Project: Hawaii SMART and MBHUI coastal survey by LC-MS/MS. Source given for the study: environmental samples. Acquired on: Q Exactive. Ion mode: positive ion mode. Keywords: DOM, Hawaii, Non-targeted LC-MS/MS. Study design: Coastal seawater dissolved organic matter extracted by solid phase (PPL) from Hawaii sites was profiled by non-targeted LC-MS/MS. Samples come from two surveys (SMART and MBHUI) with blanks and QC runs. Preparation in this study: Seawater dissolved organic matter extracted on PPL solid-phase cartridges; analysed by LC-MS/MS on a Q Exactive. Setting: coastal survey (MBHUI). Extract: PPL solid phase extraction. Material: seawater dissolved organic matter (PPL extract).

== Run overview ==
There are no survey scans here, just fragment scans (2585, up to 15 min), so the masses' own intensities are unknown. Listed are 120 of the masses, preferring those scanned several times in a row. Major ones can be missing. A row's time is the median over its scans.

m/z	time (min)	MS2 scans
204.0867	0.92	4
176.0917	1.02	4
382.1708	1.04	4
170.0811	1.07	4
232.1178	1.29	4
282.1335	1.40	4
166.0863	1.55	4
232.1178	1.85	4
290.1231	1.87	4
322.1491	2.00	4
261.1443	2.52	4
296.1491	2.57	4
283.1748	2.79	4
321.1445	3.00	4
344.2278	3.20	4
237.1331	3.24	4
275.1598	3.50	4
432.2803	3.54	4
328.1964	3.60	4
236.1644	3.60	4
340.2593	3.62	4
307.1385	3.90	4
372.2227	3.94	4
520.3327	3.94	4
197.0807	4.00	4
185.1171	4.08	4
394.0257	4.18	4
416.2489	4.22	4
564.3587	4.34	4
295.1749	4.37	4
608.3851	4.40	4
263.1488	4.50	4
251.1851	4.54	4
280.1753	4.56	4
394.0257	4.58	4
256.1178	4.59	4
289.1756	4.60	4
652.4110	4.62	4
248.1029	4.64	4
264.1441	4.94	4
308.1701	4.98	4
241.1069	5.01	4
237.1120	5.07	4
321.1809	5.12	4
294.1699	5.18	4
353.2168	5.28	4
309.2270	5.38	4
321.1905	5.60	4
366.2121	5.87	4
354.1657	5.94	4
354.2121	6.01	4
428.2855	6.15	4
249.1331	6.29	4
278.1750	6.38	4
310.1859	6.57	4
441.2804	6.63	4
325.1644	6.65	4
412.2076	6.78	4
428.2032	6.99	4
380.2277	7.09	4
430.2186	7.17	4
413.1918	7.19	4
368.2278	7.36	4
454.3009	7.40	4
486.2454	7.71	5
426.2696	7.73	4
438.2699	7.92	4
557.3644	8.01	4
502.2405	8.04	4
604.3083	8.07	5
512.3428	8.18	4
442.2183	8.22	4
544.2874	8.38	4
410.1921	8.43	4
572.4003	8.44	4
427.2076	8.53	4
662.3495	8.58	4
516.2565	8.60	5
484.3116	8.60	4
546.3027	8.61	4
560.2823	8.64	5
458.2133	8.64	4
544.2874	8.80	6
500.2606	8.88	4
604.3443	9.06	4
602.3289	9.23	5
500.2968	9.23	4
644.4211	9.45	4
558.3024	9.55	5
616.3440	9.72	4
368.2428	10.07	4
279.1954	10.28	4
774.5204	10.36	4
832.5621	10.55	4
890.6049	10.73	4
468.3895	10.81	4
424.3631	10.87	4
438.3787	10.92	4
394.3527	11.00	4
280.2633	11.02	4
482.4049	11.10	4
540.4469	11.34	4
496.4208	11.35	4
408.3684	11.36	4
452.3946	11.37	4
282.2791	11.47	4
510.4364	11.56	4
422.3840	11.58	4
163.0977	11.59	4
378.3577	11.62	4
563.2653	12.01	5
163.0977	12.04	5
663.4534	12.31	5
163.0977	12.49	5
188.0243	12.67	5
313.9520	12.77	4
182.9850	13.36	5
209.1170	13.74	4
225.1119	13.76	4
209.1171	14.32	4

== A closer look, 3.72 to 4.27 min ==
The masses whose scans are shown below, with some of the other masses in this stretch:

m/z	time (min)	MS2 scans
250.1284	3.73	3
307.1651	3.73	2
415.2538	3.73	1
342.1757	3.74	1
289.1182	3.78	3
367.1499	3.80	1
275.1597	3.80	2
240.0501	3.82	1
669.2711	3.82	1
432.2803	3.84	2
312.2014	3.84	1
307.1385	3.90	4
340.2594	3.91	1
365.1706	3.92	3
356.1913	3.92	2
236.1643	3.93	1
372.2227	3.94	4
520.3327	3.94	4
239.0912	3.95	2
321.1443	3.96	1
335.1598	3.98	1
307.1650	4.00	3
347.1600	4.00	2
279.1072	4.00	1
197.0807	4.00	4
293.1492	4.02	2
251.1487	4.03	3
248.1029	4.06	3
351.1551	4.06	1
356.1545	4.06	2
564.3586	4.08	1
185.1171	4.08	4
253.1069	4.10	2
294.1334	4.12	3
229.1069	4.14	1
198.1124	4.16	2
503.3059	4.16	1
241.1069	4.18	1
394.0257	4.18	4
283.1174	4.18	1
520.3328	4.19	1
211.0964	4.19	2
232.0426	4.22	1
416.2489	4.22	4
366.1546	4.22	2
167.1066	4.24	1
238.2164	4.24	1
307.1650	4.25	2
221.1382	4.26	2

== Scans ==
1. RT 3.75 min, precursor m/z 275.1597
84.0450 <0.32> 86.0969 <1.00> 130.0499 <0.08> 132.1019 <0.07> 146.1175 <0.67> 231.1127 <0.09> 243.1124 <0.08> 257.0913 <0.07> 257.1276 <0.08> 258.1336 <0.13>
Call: C12H23N2O5+; most likely C12H22N2O5 as [M+H]+. No structure assigned. Class: Carboxylic acids and derivatives.
Candidates for C12H22N2O5 [M+H]+, with the chance of each:
  0.23 COC(=O)C(CC(C)C)NC(=O)CCC(N)C(=O)O (in silico)
  0.77 other
Fragment ions:
  84.0450 C4H6NO+ loss of C8H17NO4
  86.0969 C5H12N+ loss of C7H11NO5
  130.0499 C5H8NO3+ loss of C7H15NO2
  132.1019 C6H14NO2+ loss of C6H9NO3
  146.1175 C7H16NO2+ loss of C5H7NO3
  258.1336 C12H20NO5+ loss of NH3

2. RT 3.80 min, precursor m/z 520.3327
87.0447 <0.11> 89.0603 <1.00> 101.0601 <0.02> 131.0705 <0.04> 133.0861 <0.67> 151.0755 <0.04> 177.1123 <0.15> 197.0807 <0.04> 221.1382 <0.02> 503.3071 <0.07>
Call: [M+NH4]+ of undecaethylene glycol (C22H46O12); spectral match. OCCOCCOCCOCCOCCOCCOCCOCCOCCOCCOCCO Stereochemistry is not determined. (Organic oxygen compounds > Organooxygen compounds).
Fragment ions:
  87.0447 C4H7O2+
  89.0603 C4H9O2+ (*CCOCCO)
  131.0705 C6H11O3+
  133.0861 C6H13O3+ (*CCOCCOCCO)
  177.1123 C8H17O4+ (*CCOCCOCCOCCO)
  221.1382 C10H21O5+ (*CCOCCOCCOCCOCCO)
  503.3071 C22H47O12+ loss of NH3

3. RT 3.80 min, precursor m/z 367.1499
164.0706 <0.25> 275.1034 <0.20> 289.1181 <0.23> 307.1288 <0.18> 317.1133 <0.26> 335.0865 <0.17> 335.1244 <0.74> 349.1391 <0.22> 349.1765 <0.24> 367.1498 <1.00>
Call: Neutral losses: CH4O to 335.1244, C8H13NO5 to 164.0706. No confident formula. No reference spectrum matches.

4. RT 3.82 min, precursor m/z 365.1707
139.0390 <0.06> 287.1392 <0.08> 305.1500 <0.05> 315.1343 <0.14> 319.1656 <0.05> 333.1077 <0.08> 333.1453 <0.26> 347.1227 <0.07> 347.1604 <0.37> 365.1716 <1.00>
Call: The ion is C18H25N2O6+.
Fragment ions:
  139.0390 C7H7O3+
  287.1392 C16H19N2O3+ loss of C2H6O3
  305.1500 C16H21N2O4+ loss of C2H4O2
  315.1343 C17H19N2O4+
  319.1656 C17H23N2O4+ loss of CH2O2
  333.1453 C17H21N2O5+ loss of CH4O
  347.1604 C18H23N2O5+ loss of H2O
  365.1716 C18H25N2O6+ (precursor)

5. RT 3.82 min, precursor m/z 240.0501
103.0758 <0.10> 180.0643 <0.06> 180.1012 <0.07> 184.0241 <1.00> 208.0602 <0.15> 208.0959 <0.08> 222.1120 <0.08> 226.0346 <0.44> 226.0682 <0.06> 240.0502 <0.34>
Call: Best ion formula, uncertain: C10H10NO6+.
Candidates for C10H9NO6 [M+H]+, with the chance of each:
  0.41 2,6-bis(methoxycarbonyl)pyridine-4-carboxylic acid, COC(=O)c1cc(C(=O)O)cc(C(=O)OC)n1
  0.05 4,6-bis(methoxycarbonyl)pyridine-2-carboxylic acid, COC(=O)c1cc(C(=O)O)nc(C(=O)OC)c1
  0.54 other
Fragment ions:
  184.0241 C7H6NO5+ loss of C3H4O
  226.0346 C9H8NO6+ loss of CH2
  240.0502 C10H10NO6+ (precursor)

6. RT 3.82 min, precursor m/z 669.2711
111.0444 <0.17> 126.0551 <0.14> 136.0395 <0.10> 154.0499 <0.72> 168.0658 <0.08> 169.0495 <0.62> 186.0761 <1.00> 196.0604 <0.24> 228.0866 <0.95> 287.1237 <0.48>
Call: Fragments with one fitting formula: 168.0658 C8H10NO3+, 154.0499 C7H8NO3+, 136.0395 C7H6NO2+, 126.0551 C6H8NO2+, 111.0444 C6H7O2+. No confident formula. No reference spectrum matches.

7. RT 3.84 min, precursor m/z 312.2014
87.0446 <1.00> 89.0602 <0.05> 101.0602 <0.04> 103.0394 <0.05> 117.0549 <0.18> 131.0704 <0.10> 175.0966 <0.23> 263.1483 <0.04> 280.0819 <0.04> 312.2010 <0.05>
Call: C13H30NO7+; most likely C13H26O7 as [M+NH4]+. No structure assigned.
Candidates for C13H26O7 [M+NH4]+, with the chance of each:
  0.06 2-methoxy-1,4,7,10,13,16-hexaoxacyclooctadecane, COC1COCCOCCOCCOCCOCCO1
  0.05 COCCOCCOCCOCCOCCC(=O)OC
  0.03 COCCOCCOCCOCCOCCOC(C)=O
  0.86 other
Fragment ions:
  87.0446 C4H7O2+
  89.0602 C4H9O2+
  103.0394 C4H7O3+
  117.0549 C5H9O3+
  131.0704 C6H11O3+
  312.2010 C13H30NO7+ (precursor)

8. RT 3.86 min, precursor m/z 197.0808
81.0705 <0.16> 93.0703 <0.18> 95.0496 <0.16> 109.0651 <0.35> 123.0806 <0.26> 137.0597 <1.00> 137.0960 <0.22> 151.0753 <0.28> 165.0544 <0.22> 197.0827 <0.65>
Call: The ion is C10H13O4+.
Fragment ions:
  81.0705 C6H9+ loss of C4H4O4
  93.0703 C7H9+ loss of C3H4O4
  95.0496 C6H7O+ loss of C4H6O3
  109.0651 C7H9O+ loss of C3H4O3
  123.0806 C8H11O+ loss of C2H2O3
  137.0597 C8H9O2+ loss of C2H4O2
  151.0753 C9H11O2+ loss of CH2O2
  165.0544 C9H9O3+ loss of CH4O
  197.0827 C10H13O4+ (precursor)

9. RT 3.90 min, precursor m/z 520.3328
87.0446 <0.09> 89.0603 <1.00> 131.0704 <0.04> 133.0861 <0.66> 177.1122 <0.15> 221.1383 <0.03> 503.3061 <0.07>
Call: undecaethylene glycol, C22H46O12, [M+NH4]+, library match (level 2). SMILES OCCOCCOCCOCCOCCOCCOCCOCCOCCOCCOCCO No standard was run, so an isomer is possible. Class: Organic oxygen compounds / Organooxygen compounds.
Fragment ions:
  87.0446 C4H7O2+
  89.0603 C4H9O2+ (*CCOCCO)
  131.0704 C6H11O3+
  133.0861 C6H13O3+ (*CCOCCOCCO)
  177.1122 C8H17O4+ (*CCOCCOCCOCCO)
  221.1383 C10H21O5+ (*CCOCCOCCOCCOCCO)

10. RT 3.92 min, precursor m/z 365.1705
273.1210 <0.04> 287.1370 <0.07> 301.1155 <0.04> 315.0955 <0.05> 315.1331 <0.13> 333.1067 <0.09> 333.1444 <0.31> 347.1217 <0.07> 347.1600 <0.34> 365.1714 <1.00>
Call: The ion is C18H25N2O6+.

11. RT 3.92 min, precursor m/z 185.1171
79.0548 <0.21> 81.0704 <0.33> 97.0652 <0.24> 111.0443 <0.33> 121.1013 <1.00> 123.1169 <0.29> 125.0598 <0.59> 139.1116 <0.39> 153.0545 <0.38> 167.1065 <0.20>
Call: C10H17O3+; most likely C10H16O3 as [M+H]+. No structure assigned.
Fragment ions:
  79.0548 C6H7+ loss of C4H10O3
  81.0704 C6H9+ loss of C4H8O3
  97.0652 C6H9O+ loss of C4H8O2
  111.0443 C6H7O2+ loss of C4H10O
  121.1013 C9H13+ loss of CH2O2 + H2O
  123.1169 C9H15+ loss of CH2O3
  125.0598 C7H9O2+ loss of C3H8O
  139.1116 C9H15O+ loss of CH2O2
  167.1065 C10H15O2+ loss of H2O

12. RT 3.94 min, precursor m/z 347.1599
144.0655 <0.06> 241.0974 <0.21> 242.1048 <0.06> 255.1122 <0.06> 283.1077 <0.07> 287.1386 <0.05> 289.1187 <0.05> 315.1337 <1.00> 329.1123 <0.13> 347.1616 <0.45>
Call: The ion is C18H23N2O5+.

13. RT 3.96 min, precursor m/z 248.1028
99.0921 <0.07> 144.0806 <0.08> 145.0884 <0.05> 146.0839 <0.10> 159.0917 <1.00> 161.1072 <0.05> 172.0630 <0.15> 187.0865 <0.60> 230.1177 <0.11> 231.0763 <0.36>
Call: C12H14N3O3+; most likely C12H13N3O3 as [M+H]+. No structure assigned.
Fragment ions:
  144.0806 C10H10N+ loss of C2H4N2O3
  146.0839 C9H10N2+•
  159.0917 C10H11N2+ loss of C2H3NO3
  161.1072 C10H13N2+ loss of C2HNO3
  172.0630 C10H8N2O+•
  187.0865 C11H11N2O+ loss of CH3NO2
  231.0763 C12H11N2O3+ loss of NH3

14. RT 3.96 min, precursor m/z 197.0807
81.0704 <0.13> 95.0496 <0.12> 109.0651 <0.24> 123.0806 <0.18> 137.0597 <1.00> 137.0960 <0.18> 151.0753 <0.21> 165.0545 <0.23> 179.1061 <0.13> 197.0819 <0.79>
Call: The ion is C10H13O4+.
Fragment ions:
  81.0704 C6H9+ loss of C4H4O4
  95.0496 C6H7O+ loss of C4H6O3
  109.0651 C7H9O+ loss of C3H4O3
  123.0806 C8H11O+ loss of C2H2O3
  137.0597 C8H9O2+ loss of C2H4O2
  151.0753 C9H11O2+ loss of CH2O2
  165.0545 C9H9O3+ loss of CH4O
  197.0819 C10H13O4+ (precursor)

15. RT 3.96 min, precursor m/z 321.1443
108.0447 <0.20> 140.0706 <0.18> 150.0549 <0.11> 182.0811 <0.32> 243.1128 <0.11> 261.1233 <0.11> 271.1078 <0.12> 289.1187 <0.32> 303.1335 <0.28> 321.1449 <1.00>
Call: The ion is C16H21N2O5+.
Fragment ions:
  108.0447 C6H6NO+
  140.0706 C7H10NO2+ loss of C9H11NO3
  150.0549 C8H8NO2+ loss of C8H13NO3
  182.0811 C9H12NO3+ loss of C7H9NO2
  243.1128 C14H15N2O2+ loss of C2H6O3
  261.1233 C14H17N2O3+ loss of C2H4O2
  271.1078 C15H15N2O3+
  289.1187 C15H17N2O4+ loss of CH4O
  321.1449 C16H21N2O5+ (precursor)

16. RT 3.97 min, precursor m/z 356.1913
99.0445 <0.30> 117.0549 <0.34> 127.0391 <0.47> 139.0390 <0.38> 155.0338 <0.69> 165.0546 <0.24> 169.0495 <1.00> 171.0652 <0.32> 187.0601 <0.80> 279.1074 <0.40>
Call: Best ion formula, uncertain: C14H30NO9+.
Fragment ions:
  99.0445 C5H7O2+
  117.0549 C5H9O3+
  127.0391 C6H7O3+
  139.0390 C7H7O3+
  155.0338 C7H7O4+
  165.0546 C9H9O3+
  169.0495 C8H9O4+
  171.0652 C8H11O4+
  187.0601 C8H11O5+
  279.1074 C11H19O8+

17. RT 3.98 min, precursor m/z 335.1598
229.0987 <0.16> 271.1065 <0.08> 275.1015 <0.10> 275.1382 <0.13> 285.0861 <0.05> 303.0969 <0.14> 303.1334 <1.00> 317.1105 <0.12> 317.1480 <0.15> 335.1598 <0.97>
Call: Best ion formula, uncertain: C17H23N2O5+. This spectrum alone may not be enough to confirm it.

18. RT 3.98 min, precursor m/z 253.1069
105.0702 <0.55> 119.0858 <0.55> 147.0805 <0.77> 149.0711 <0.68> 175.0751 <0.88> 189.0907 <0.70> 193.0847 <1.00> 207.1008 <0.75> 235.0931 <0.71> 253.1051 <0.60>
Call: Neutral losses: CH2O2 + H2O to 189.0907. Fragments with one fitting formula: 149.0711 C8H9N2O+, 147.0805 C10H11O+, 119.0858 C9H11+, 105.0702 C8H9+. No confident formula. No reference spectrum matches.

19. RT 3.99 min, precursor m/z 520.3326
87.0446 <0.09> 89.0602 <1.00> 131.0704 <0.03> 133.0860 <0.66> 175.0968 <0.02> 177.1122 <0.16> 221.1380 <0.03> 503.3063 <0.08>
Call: [M+NH4]+ of undecaethylene glycol (C22H46O12); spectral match. OCCOCCOCCOCCOCCOCCOCCOCCOCCOCCOCCO Regioisomers cannot be ruled out by MS2. Belongs to Organooxygen compounds.
Fragment ions:
  87.0446 C4H7O2+
  89.0602 C4H9O2+ (*CCOCCO)
  131.0704 C6H11O3+
  133.0860 C6H13O3+ (*CCOCCOCCO)
  175.0968 C8H15O4+
  177.1122 C8H17O4+ (*CCOCCOCCOCCO)

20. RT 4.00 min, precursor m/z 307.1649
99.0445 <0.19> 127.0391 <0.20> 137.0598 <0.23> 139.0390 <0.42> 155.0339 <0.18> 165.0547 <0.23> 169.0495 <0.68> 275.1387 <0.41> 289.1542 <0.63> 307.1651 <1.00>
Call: C16H23N2O4+; most likely C16H22N2O4 as [M+H]+. No structure assigned.
Candidates for C16H22N2O4 [M+H]+, with the chance of each:
  0.11 Diatretol, COC1(CC(C)C)NC(=O)C(O)(Cc2ccccc2)NC1=O
  0.89 other
Fragment ions:
  99.0445 C5H7O2+
  127.0391 C6H7O3+ loss of C10H16N2O
  137.0598 C8H9O2+ loss of C8H14N2O2
  139.0390 C7H7O3+ loss of C9H16N2O
  155.0339 C7H7O4+ loss of C9H16N2
  165.0547 C9H9O3+ loss of C7H14N2O
  169.0495 C8H9O4+ loss of C8H14N2
  307.1651 C16H23N2O4+ (precursor)

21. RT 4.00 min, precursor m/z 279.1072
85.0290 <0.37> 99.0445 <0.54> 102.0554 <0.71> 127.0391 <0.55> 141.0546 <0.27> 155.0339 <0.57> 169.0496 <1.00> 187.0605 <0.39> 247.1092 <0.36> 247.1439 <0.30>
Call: Best ion formula, uncertain: C11H19O8+.
Fragment ions:
  85.0290 C4H5O2+ loss of C7H14O6
  99.0445 C5H7O2+ loss of C6H12O6
  127.0391 C6H7O3+ loss of C5H12O5
  141.0546 C7H9O3+ loss of C4H10O5
  169.0496 C8H9O4+
  187.0605 C8H11O5+ loss of C3H8O3

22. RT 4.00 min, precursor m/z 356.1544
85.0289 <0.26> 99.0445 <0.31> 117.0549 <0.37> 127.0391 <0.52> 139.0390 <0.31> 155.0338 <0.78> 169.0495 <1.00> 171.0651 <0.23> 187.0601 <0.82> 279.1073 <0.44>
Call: C13H26NO10+; most likely C13H22O10 as [M+NH4]+. No structure assigned.
Fragment ions:
  85.0289 C4H5O2+
  99.0445 C5H7O2+
  117.0549 C5H9O3+
  127.0391 C6H7O3+
  139.0390 C7H7O3+
  155.0338 C7H7O4+
  169.0495 C8H9O4+
  171.0651 C8H11O4+
  187.0601 C8H11O5+

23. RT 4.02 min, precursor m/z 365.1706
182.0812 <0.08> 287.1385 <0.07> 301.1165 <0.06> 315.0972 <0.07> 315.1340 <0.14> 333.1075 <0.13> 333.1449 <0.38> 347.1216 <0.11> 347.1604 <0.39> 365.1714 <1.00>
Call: The ion is C18H25N2O6+.
Fragment ions:
  182.0812 C9H12NO3+ loss of C9H13NO3
  315.1340 C17H19N2O4+
  333.1449 C17H21N2O5+ loss of CH4O
  347.1604 C18H23N2O5+ loss of H2O
  365.1714 C18H25N2O6+ (precursor)

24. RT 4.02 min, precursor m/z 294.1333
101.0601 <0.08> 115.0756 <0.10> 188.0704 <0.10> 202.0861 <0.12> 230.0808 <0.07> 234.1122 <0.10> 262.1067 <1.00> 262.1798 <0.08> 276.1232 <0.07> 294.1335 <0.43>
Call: The ion is C15H20NO5+. This scan alone may not settle the call.

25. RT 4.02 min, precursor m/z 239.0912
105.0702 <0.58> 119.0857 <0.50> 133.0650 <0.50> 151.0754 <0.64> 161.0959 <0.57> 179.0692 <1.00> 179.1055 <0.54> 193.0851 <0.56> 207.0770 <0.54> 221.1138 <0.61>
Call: The ion is C12H15O5+.
Fragment ions:
  105.0702 C8H9+ loss of C4H6O5
  119.0857 C9H11+ loss of C3H4O5
  133.0650 C9H9O+ loss of C3H6O4
  151.0754 C9H11O2+ loss of C3H4O3
  161.0959 C11H13O+ loss of CH2O4

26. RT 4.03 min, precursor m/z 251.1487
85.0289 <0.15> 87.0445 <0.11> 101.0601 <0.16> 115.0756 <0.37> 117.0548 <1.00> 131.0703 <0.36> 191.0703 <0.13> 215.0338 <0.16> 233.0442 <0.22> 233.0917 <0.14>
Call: C11H23O6+; most likely C11H22O6 as [M+H]+. No structure assigned.
Fragment ions:
  85.0289 C4H5O2+
  87.0445 C4H7O2+ loss of C7H16O4
  101.0601 C5H9O2+ loss of C6H14O4
  115.0756 C6H11O2+ loss of C5H12O4
  117.0548 C5H9O3+ loss of C6H14O3
  131.0703 C6H11O3+ loss of C5H12O3

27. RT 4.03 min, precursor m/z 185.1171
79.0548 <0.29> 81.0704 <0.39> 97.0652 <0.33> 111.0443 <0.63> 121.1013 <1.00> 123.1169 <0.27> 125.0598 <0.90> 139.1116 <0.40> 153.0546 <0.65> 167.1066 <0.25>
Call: C10H17O3+; most likely C10H16O3 as [M+H]+. No structure assigned.
Fragment ions:
  79.0548 C6H7+ loss of C4H10O3
  81.0704 C6H9+ loss of C4H8O3
  97.0652 C6H9O+ loss of C4H8O2
  111.0443 C6H7O2+ loss of C4H10O
  121.1013 C9H13+ loss of CH2O2 + H2O
  123.1169 C9H15+ loss of CH2O3
  125.0598 C7H9O2+ loss of C3H8O
  139.1116 C9H15O+ loss of CH2O2
  167.1066 C10H15O2+ loss of H2O

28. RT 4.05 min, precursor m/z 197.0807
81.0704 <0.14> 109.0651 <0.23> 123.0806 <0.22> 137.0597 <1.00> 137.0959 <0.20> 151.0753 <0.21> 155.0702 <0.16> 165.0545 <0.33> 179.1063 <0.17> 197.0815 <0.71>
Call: The ion is C10H13O4+.
Fragment ions:
  81.0704 C6H9+ loss of C4H4O4
  109.0651 C7H9O+ loss of C3H4O3
  123.0806 C8H11O+ loss of C2H2O3
  137.0597 C8H9O2+ loss of C2H4O2
  151.0753 C9H11O2+ loss of CH2O2
  155.0702 C8H11O3+ loss of C2H2O
  165.0545 C9H9O3+ loss of CH4O
  197.0815 C10H13O4+ (precursor)

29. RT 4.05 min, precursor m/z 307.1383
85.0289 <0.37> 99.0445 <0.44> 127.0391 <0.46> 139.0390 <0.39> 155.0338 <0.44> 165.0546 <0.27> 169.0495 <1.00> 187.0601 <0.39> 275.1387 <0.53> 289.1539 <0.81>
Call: C13H23O8+; most likely C13H22O8 as [M+H]+. No structure assigned.
Fragment ions:
  85.0289 C4H5O2+
  99.0445 C5H7O2+
  127.0391 C6H7O3+ loss of C7H16O5
  139.0390 C7H7O3+
  155.0338 C7H7O4+
  165.0546 C9H9O3+
  187.0601 C8H11O5+ loss of C5H12O3

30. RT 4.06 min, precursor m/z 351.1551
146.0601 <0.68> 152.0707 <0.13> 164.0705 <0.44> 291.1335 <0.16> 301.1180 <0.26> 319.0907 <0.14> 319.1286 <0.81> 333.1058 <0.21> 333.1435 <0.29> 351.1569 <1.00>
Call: C17H23N2O6+; most likely C17H22N2O6 as [M+H]+. No structure assigned.

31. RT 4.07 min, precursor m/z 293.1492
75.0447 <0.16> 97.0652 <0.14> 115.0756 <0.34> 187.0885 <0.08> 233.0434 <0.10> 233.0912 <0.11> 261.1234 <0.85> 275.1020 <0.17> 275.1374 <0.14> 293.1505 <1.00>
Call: Best ion formula, uncertain: C15H21N2O4+.
Fragment ions:
  75.0447 C3H7O2+
  97.0652 C6H9O+ loss of C9H12N2O3
  115.0756 C6H11O2+ loss of C9H10N2O2
  261.1234 C14H17N2O3+ loss of CH4O
  293.1505 C15H21N2O4+ (precursor)

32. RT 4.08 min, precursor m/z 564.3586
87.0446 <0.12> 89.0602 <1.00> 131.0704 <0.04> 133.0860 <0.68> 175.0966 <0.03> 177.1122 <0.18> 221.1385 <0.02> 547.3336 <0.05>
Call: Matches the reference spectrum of dodecaethylene glycol. Formula C24H50O13, ion [M+NH4]+, structure OCCOCCOCCOCCOCCOCCOCCOCCOCCOCCOCCOCCO. Belongs to Organic oxygen compounds / Organooxygen compounds.
Fragment ions:
  87.0446 C4H7O2+
  89.0602 C4H9O2+ (*CCOCCO)
  131.0704 C6H11O3+
  133.0860 C6H13O3+ (*CCOCCOCCO)
  175.0966 C8H15O4+
  177.1122 C8H17O4+ (*CCOCCOCCOCCO)
  221.1385 C10H21O5+ (*CCOCCOCCOCCOCCO)
  547.3336 C24H51O13+ loss of NH3

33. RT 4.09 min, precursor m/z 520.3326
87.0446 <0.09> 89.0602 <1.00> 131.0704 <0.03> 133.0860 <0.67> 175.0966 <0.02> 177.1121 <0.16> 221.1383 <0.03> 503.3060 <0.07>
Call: Putatively undecaethylene glycol (C22H46O12, [M+NH4]+): OCCOCCOCCOCCOCCOCCOCCOCCOCCOCCOCCO. Class: Organooxygen compounds.
Fragment ions:
  87.0446 C4H7O2+
  89.0602 C4H9O2+ (*CCOCCO)
  131.0704 C6H11O3+
  133.0860 C6H13O3+ (*CCOCCOCCO)
  175.0966 C8H15O4+
  177.1121 C8H17O4+ (*CCOCCOCCOCCO)
  221.1383 C10H21O5+ (*CCOCCOCCOCCOCCO)

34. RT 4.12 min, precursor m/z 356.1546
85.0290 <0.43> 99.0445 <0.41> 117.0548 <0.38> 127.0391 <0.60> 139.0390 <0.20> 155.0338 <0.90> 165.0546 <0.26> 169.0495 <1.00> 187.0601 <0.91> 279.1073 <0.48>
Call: C13H26NO10+; most likely C13H22O10 as [M+NH4]+. No structure assigned.
Fragment ions:
  85.0290 C4H5O2+
  99.0445 C5H7O2+
  117.0548 C5H9O3+
  127.0391 C6H7O3+
  139.0390 C7H7O3+
  155.0338 C7H7O4+
  165.0546 C9H9O3+
  169.0495 C8H9O4+
  187.0601 C8H11O5+
  279.1073 C11H19O8+ loss of C2H7NO2

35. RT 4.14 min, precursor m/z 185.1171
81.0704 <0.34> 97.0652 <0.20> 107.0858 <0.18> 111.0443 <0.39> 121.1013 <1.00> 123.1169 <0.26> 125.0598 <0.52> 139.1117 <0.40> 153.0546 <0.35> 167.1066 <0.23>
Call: C10H17O3+; most likely C10H16O3 as [M+H]+. No structure assigned.
Fragment ions:
  81.0704 C6H9+ loss of C4H8O3
  97.0652 C6H9O+ loss of C4H8O2
  107.0858 C8H11+ loss of C2H6O3
  111.0443 C6H7O2+ loss of C4H10O
  121.1013 C9H13+ loss of CH2O2 + H2O
  123.1169 C9H15+ loss of CH2O3
  125.0598 C7H9O2+ loss of C3H8O
  139.1117 C9H15O+ loss of CH2O2
  167.1066 C10H15O2+ loss of H2O

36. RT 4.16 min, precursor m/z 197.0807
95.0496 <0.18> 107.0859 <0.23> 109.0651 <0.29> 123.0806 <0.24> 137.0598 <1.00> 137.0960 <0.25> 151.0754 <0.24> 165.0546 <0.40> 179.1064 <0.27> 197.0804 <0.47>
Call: The ion is C10H13O4+.
Fragment ions:
  95.0496 C6H7O+ loss of C4H6O3
  107.0859 C8H11+ loss of C2H2O4
  109.0651 C7H9O+ loss of C3H4O3
  123.0806 C8H11O+ loss of C2H2O3
  137.0598 C8H9O2+ loss of C2H4O2
  151.0754 C9H11O2+ loss of CH2O2
  165.0546 C9H9O3+ loss of CH4O
  197.0804 C10H13O4+ (precursor)

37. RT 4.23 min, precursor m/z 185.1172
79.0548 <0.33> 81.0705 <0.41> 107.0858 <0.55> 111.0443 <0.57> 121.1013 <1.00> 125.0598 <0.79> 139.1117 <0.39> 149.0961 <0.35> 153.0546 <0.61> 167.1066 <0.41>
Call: C10H17O3+; most likely C10H16O3 as [M+H]+. No structure assigned.
Fragment ions:
  79.0548 C6H7+ loss of C4H10O3
  81.0705 C6H9+ loss of C4H8O3
  107.0858 C8H11+ loss of C2H6O3
  111.0443 C6H7O2+ loss of C4H10O
  121.1013 C9H13+ loss of CH2O2 + H2O
  125.0598 C7H9O2+ loss of C3H8O
  139.1117 C9H15O+ loss of CH2O2
  149.0961 C10H13O+ loss of 2 H2O
  167.1066 C10H15O2+ loss of H2O

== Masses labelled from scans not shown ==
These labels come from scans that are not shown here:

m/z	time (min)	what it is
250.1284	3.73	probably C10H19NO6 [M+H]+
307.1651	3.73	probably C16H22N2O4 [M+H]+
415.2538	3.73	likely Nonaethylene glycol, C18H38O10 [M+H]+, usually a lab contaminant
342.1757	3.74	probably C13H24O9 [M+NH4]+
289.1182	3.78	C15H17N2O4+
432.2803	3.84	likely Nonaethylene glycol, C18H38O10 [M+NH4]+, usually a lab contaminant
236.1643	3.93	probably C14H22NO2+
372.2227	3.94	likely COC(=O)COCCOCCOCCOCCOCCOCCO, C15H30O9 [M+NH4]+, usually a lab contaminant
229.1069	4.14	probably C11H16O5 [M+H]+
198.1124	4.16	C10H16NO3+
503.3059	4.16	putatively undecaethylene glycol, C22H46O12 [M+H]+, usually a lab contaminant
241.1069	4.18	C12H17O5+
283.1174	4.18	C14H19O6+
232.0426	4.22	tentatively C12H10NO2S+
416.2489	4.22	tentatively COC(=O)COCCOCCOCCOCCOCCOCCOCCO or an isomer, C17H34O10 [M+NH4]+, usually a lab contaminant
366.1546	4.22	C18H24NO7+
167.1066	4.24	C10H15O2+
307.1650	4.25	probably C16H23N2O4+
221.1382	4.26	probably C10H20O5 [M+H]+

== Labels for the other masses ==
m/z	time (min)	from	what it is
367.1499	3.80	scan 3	unlabelled
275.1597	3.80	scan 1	probably C12H22N2O5 [M+H]+
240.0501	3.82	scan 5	tentatively C10H10NO6+
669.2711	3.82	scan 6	unlabelled
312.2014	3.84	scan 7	probably C13H26O7 [M+NH4]+
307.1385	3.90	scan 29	probably C13H22O8 [M+H]+
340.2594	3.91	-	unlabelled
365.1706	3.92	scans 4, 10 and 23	C18H25N2O6+
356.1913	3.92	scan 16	tentatively C14H30NO9+
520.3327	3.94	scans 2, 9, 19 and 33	putatively undecaethylene glycol, C22H46O12 [M+NH4]+, usually a lab contaminant
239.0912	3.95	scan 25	C12H15O5+
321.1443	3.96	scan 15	C16H21N2O5+
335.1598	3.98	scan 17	tentatively C17H23N2O5+
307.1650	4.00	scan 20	probably C16H22N2O4 [M+H]+
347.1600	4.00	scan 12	probably C18H23N2O5+
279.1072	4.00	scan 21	tentatively C11H19O8+
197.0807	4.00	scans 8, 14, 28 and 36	C10H13O4+
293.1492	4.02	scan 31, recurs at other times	tentatively C15H21N2O4+ (perhaps background, or a peak's tail)
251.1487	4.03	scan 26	probably C11H22O6 [M+H]+
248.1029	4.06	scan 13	probably C12H13N3O3 [M+H]+
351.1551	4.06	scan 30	probably C17H22N2O6 [M+H]+
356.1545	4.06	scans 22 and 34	probably C13H22O10 [M+NH4]+
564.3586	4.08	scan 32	putatively dodecaethylene glycol, C24H50O13 [M+NH4]+, usually a lab contaminant
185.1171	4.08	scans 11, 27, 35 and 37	probably C10H16O3 [M+H]+
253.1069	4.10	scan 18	unlabelled
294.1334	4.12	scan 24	probably C15H20NO5+
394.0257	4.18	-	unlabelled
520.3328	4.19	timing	probably [M+NH4]+ of the molecule that gives 503.3059 (putatively undecaethylene glycol), usually a lab contaminant
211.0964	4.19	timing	probably [M+H-H2O]+ of the molecule that gives 229.1069 (C11H16O5)
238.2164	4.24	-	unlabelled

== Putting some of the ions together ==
- At 4.14 min, 2 masses probably come from one molecule, C11H16O5: 229.1069 [M+H]+ and 211.0964 [M+H-H2O]+.
- At 4.16 min, 2 masses probably come from one molecule, putatively undecaethylene glycol (C22H46O12), usually a lab contaminant: 503.3059 [M+H]+ and 520.3328 [M+NH4]+.